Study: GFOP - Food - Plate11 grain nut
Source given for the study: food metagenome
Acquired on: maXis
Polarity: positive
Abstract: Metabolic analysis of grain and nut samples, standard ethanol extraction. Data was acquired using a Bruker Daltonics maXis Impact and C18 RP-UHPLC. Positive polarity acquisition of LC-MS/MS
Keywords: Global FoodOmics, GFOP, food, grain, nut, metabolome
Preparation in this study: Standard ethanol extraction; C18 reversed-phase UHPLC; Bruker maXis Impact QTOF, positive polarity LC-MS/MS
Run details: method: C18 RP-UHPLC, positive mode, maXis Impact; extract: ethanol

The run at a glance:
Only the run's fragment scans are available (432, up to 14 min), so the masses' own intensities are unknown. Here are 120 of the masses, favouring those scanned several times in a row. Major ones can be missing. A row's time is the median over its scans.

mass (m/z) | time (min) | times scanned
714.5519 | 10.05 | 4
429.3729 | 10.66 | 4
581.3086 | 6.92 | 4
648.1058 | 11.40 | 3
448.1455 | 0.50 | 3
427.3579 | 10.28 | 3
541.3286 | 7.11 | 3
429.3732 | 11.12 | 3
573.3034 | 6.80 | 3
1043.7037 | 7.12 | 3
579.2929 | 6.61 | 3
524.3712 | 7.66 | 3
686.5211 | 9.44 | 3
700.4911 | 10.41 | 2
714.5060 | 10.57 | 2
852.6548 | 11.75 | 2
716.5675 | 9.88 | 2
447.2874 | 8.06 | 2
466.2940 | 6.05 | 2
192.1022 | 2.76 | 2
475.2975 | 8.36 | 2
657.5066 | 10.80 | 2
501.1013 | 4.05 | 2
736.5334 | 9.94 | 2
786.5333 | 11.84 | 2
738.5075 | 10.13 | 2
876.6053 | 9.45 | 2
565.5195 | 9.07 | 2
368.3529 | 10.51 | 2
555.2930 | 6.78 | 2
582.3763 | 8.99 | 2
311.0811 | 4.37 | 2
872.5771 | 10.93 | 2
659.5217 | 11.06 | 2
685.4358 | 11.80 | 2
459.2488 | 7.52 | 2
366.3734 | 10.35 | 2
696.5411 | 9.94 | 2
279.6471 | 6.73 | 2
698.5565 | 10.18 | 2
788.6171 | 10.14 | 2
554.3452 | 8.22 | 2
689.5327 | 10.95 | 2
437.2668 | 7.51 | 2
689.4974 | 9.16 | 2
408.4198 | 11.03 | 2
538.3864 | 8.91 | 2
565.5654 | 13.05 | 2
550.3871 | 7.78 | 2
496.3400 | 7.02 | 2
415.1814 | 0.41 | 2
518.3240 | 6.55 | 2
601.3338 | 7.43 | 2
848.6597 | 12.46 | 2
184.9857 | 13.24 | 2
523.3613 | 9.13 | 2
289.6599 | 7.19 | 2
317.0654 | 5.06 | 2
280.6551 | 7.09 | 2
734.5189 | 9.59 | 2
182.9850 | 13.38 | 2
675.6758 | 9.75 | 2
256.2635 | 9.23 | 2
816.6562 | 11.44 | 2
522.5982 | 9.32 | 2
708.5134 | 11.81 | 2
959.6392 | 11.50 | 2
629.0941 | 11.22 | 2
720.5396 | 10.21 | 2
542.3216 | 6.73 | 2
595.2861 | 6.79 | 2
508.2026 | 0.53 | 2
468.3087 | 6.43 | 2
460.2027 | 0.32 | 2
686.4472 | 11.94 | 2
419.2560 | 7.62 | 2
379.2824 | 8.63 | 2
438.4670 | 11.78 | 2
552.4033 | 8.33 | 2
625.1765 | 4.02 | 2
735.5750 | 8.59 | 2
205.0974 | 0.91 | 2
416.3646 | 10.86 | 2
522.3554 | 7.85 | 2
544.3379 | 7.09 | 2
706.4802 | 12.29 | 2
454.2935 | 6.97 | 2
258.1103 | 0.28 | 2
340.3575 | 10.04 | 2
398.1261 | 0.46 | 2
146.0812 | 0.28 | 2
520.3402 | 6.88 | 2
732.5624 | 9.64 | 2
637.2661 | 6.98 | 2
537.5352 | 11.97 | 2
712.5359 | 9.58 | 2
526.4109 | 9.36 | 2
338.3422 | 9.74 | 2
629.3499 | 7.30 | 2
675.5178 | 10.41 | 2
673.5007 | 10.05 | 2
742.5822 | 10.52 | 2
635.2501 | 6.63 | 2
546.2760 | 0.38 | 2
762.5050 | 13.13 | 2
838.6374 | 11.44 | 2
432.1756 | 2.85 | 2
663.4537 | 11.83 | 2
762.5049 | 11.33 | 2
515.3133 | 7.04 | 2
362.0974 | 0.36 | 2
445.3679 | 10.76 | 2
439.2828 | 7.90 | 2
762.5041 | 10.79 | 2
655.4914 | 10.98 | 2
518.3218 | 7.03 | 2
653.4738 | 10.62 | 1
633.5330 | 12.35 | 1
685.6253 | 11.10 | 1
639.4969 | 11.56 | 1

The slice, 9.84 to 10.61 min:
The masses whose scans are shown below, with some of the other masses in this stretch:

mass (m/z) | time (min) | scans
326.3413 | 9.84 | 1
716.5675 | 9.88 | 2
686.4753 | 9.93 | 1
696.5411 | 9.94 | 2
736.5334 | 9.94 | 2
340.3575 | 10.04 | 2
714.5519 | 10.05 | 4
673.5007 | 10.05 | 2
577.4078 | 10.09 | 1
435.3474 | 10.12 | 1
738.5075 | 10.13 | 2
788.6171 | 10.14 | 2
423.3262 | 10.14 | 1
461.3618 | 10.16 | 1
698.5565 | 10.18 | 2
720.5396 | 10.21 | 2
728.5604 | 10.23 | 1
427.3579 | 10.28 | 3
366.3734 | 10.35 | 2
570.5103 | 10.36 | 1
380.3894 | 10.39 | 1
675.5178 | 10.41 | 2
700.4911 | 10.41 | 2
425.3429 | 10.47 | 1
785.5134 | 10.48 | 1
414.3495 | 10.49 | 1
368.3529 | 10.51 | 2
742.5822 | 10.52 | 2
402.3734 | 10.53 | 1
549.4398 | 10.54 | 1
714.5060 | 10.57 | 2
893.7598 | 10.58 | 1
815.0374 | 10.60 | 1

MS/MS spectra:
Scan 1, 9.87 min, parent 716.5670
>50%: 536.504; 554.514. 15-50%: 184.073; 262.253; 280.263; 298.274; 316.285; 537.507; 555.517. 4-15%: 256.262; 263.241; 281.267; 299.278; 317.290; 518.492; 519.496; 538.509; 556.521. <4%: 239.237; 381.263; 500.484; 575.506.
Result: Ion C40H78NO9+, likely [M+H]+ of C40H77NO9; structure open. Class: Fatty Acyls.
Assigned peaks:
  262.253 C18H32N+
  280.263 C18H34NO+
  298.274 C18H36NO2+
  316.285 C18H38NO3+
  518.492 C34H64NO2+
  536.504 C34H66NO3+
  554.514 C34H68NO4+

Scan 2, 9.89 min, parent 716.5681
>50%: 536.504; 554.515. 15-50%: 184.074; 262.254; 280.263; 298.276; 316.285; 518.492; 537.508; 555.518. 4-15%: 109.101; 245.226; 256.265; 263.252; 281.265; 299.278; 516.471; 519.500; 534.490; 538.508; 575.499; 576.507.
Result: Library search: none. No confident formula. Neutral losses: C6H10O5 to 554.515, C6H12O6 to 536.504. Low-mass fragments fit 109.101 C8H13+.

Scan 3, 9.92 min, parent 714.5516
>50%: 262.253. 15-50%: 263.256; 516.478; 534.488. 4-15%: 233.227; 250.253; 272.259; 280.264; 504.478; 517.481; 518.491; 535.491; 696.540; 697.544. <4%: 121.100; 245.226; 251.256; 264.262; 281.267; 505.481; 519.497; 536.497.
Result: Tentatively the lipid HexCer 34:2;O3 (C40H75NO9, [M+H]+).
Assigned peaks:
  233.227 C17H29+
  250.253 C17H32N+
  262.253 C18H32N+
  272.259 C16H34NO2+
  280.264 C18H34NO+
  504.478 C33H62NO2+
  516.478 C34H62NO2+
  534.488 C34H64NO3+
  696.540 C40H74NO8+ loss of H2O

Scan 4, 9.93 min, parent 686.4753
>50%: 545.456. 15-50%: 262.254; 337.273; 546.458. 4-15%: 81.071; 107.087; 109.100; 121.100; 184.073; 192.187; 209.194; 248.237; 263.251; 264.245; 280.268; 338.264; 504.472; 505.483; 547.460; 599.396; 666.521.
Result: Ion formula C37H69NO8P+; adduct and structure open. Class: Glycerophospholipids.
Assigned peaks:
  81.071 C6H9+
  184.073 C5H15NO4P+
  248.237 C17H30N+
  337.273 C21H37O3+
  545.456 C35H61O4+

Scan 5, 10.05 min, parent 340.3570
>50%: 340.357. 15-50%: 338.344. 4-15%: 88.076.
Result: Ion formula C22H46NO+; adduct and structure open. This scan alone may not settle the call.

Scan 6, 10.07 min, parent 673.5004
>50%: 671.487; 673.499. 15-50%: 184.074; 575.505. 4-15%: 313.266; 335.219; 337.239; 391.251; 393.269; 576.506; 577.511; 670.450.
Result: Best ion formula, uncertain: C39H70NaO7+. This scan alone may not settle the call.

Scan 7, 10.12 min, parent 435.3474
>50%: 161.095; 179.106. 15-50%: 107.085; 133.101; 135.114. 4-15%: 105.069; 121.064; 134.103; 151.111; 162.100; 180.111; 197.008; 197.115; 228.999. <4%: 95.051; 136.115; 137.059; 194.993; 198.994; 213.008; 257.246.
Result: Tentatively 3-O-palmitoylloliolide, CCCCCCCCCCCCCCCC(=O)OC1CC(C)(C)C2=CC(=O)OC2(C)C1 or a related isomer (C27H46O4, [M+H]+).
Assigned peaks:
  105.069 C8H9+
  107.085 C8H11+
  133.101 C10H13+
  151.111 C10H15O+
  161.095 C11H13O+
  179.106 C11H15O2+

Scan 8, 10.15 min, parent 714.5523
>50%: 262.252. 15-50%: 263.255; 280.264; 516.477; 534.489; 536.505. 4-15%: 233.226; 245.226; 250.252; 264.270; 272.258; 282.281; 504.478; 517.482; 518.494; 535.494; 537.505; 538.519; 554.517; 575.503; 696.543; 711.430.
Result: Tentatively the lipid HexCer 34:2;O3 (C40H75NO9, [M+H]+).
Assigned peaks:
  233.226 C17H29+
  245.226 C18H29+
  262.252 C18H32N+
  272.258 C16H34NO2+
  280.264 C18H34NO+
  504.478 C33H62NO2+
  516.477 C34H62NO2+
  518.494 C34H64NO2+
  534.489 C34H64NO3+
  536.505 C34H66NO3+
  538.519 C34H68NO3+
  575.503 C37H67O4+
  696.543 C40H74NO8+ loss of H2O

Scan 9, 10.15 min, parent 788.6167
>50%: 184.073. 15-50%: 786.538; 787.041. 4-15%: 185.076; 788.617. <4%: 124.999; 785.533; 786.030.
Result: Fragments are those of a phosphatidylcholine. Mass fits PC 36:1, C44H86NO8P, as [M+H]+. Sum composition; the individual chains are not resolved.
Assigned peaks:
  184.073 C5H15NO4P+
  788.617 C44H87NO8P+ (precursor)

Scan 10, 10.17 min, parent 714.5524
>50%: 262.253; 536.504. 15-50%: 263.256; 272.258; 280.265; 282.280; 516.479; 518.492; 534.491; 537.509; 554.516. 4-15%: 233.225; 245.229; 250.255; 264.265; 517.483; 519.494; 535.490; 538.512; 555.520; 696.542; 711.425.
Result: Tentatively the lipid HexCer 34:2;O3 (C40H75NO9, [M+H]+).
Assigned peaks:
  262.253 C18H32N+
  272.258 C16H34NO2+
  282.280 C18H36NO+
  516.479 C34H62NO2+
  518.492 C34H64NO2+
  536.504 C34H66NO3+
  696.542 C40H74NO8+ loss of H2O

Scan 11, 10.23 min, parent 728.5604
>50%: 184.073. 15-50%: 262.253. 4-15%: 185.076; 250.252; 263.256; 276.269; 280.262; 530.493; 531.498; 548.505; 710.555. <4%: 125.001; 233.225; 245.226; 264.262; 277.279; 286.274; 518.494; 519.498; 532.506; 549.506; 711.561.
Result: Best ion formula, uncertain: C41H79NO7P+. Class: Glycerophospholipids.
Assigned peaks:
  184.073 C5H15NO4P+
  250.252 C17H32N+
  262.253 C18H32N+
  276.269 C19H34N+
  530.493 C35H64NO2+
  548.505 C35H66NO3+

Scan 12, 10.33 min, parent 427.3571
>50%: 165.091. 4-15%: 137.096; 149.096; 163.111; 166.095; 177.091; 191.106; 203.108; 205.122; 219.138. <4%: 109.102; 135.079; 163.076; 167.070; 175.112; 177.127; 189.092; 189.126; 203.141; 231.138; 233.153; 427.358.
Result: Ion formula C29H47O2+; adduct and structure open. Class: Prenol lipids.
Assigned peaks:
  137.096 C9H13O+
  149.096 C10H13O+
  163.111 C11H15O+
  165.091 C10H13O2+
  177.091 C11H13O2+
  191.106 C12H15O2+
  205.122 C13H17O2+
  219.138 C14H19O2+
  427.358 C29H47O2+ (precursor)
Ranked candidates for C29H46O2 [M+H]+:
  CC(C)=CCCC(C)=CCCC(C)CCCC1(C)CCc2c(C)c(O)c(C)c(C)c2O1 0.48
  other 0.52

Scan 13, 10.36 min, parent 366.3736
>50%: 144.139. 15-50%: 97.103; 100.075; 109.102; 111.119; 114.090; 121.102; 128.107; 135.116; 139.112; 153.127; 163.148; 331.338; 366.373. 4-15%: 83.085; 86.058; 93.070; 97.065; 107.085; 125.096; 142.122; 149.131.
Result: Ion formula C24H48NO+; adduct and structure open.
Assigned peaks:
  83.085 C6H11+
  93.070 C7H9+
  97.065 C6H9O+
  100.075 C5H10NO+
  107.085 C8H11+
  109.102 C8H13+
  114.090 C6H12NO+
  121.102 C9H13+
  125.096 C8H13O+
  128.107 C7H14NO+
  139.112 C9H15O+
  142.122 C8H16NO+
  144.139 C8H18NO+
  153.127 C10H17O+
  163.148 C12H19+
  366.373 C24H48NO+ (precursor)

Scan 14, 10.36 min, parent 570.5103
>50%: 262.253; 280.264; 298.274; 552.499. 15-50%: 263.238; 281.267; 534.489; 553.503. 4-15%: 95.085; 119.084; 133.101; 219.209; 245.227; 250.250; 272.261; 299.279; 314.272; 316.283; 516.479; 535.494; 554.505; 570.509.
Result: Ion C34H68NO5+, likely [M+H]+ of C34H67NO5; structure open.
Assigned peaks:
  95.085 C7H11+
  133.101 C10H13+
  245.227 C18H29+
  262.253 C18H32N+
  280.264 C18H34NO+
  298.274 C18H36NO2+
  534.489 C34H64NO3+ loss of 2 H2O
  552.499 C34H66NO4+ loss of H2O
  570.509 C34H68NO5+ (precursor)

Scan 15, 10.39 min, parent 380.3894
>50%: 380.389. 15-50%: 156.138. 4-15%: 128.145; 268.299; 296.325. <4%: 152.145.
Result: Ion formula C25H50NO+; adduct and structure open.
Assigned peaks:
  156.138 C9H18NO+
  380.389 C25H50NO+ (precursor)
Ranked candidates for C25H49NO [M+H]+:
  N-[(Z)-octadec-9-enyl]heptanamide, CCCCCCCCC=CCCCCCCCCNC(=O)CCCCCC 0.23
  N-propyldocos-13-enamide, CCCCCCCCC=CCCCCCCCCCCCC(=O)NCCC 0.04
  other 0.73

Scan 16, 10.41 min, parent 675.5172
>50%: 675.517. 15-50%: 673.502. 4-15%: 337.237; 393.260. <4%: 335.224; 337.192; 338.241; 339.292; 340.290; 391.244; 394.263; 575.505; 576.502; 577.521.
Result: Ion formula C39H72NaO7+; adduct and structure open.

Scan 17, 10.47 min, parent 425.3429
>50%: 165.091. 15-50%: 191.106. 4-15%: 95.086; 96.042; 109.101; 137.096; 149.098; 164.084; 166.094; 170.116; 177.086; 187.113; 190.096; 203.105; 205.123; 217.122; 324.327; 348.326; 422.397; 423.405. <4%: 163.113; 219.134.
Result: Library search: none. Ranked ion formulas (unconfirmed): C29H45O2+, score 0.35. Low-mass fragments fit 165.091 C10H13O2+, 137.096 C9H13O+, 95.086 C7H11+.

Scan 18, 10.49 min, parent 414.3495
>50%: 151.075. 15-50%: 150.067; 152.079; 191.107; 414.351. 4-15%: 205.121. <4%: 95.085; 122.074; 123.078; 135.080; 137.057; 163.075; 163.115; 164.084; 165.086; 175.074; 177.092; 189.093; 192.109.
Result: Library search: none. Ranked ion formulas (unconfirmed): C24H49NO2P+, score 0.10.

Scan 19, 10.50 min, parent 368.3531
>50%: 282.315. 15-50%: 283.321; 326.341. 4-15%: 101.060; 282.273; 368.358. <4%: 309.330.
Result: Ion C23H46NO2+, likely [M+H]+ of C23H45NO2; structure open.
Assigned peaks:
  101.060 C5H9O2+
  282.315 C19H40N+ loss of C4H6O2
  326.341 C21H44NO+ loss of C2H2O

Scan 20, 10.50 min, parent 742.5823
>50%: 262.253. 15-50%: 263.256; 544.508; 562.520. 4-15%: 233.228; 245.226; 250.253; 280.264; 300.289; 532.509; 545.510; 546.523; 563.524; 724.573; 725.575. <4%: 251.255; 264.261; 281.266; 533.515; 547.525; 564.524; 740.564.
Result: Ion C42H80NO9+, likely [M+H]+ of C42H79NO9; structure open. Class: Sphingolipids.
Assigned peaks:
  245.226 C18H29+
  250.253 C17H32N+
  262.253 C18H32N+
  280.264 C18H34NO+
  300.289 C18H38NO2+
  532.509 C35H66NO2+
  544.508 C36H66NO2+
  546.523 C36H68NO2+
  562.520 C36H68NO3+
  724.573 C42H78NO8+ loss of H2O

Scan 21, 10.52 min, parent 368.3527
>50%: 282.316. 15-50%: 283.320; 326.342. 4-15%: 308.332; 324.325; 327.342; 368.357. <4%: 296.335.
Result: Ion formula C23H46NO2+; adduct and structure open.
Assigned peaks:
  282.316 C19H40N+ loss of C4H6O2
  308.332 C21H42N+ loss of C2H4O2
  324.325 C21H42NO+ loss of C2H4O
  326.342 C21H44NO+ loss of C2H2O

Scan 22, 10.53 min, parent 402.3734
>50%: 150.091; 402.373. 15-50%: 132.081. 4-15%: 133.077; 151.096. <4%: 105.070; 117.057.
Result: Ion C27H48NO+, likely [M+H]+ of C27H47NO; structure open.
Assigned peaks:
  132.081 C9H10N+
  150.091 C9H12NO+
  402.373 C27H48NO+ (precursor)
Ranked candidates for C27H47NO [M+H]+:
  N-octadecyl-3-phenylpropanamide, CCCCCCCCCCCCCCCCCCNC(=O)CCc1ccccc1 0.18
  CCCCCCCCCCCCCCCCCCNC(=O)c1ccc(CC)cc1 (in silico) 0.11
  other 0.71

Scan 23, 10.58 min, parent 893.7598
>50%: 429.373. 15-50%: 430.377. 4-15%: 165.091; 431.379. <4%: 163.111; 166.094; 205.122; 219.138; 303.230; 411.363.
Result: Ion formula C58H101O6+; adduct and structure open.
Assigned peaks:
  165.091 C10H13O2+
  429.373 C29H49O2+

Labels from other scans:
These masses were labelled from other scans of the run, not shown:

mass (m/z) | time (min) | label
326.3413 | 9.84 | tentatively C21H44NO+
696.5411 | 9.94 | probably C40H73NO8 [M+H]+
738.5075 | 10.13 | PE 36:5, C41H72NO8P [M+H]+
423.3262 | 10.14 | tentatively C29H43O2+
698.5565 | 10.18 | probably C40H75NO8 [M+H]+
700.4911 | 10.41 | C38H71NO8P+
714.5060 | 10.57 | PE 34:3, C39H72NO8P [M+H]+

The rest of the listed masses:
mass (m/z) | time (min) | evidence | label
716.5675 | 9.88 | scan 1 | probably C40H77NO9 [M+H]+
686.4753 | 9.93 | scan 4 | C37H69NO8P+
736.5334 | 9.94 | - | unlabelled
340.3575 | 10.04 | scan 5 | probably C22H46NO+
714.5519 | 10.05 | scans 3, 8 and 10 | tentatively HexCer 34:2;O3, C40H75NO9 [M+H]+
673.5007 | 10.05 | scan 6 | tentatively C39H70NaO7+
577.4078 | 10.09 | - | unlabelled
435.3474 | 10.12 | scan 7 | tentatively 3-O-palmitoylloliolide or an isomer, C27H46O4 [M+H]+
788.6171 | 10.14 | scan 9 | PC 36:1, C44H86NO8P [M+H]+
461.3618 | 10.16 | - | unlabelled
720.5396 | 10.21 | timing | probably [M+Na]+ of the molecule that gives 698.5565 (C40H75NO8)
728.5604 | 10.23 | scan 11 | tentatively C41H79NO7P+
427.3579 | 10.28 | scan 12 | C29H47O2+
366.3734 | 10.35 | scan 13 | C24H48NO+
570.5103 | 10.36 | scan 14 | probably C34H67NO5 [M+H]+
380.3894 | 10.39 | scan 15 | C25H50NO+
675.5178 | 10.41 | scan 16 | probably C39H72NaO7+
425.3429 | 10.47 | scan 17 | unlabelled
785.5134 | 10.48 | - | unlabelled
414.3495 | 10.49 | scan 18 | unlabelled
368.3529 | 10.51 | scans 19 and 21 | probably C23H45NO2 [M+H]+
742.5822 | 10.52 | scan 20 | probably C42H79NO9 [M+H]+
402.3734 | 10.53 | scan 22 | probably C27H47NO [M+H]+
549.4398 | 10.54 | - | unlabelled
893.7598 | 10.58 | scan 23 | C58H101O6+
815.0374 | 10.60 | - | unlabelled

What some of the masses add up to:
- At 10.18 min, 2 masses probably come from one molecule, C40H75NO8: 698.5565 [M+H]+ and 720.5396 [M+Na]+.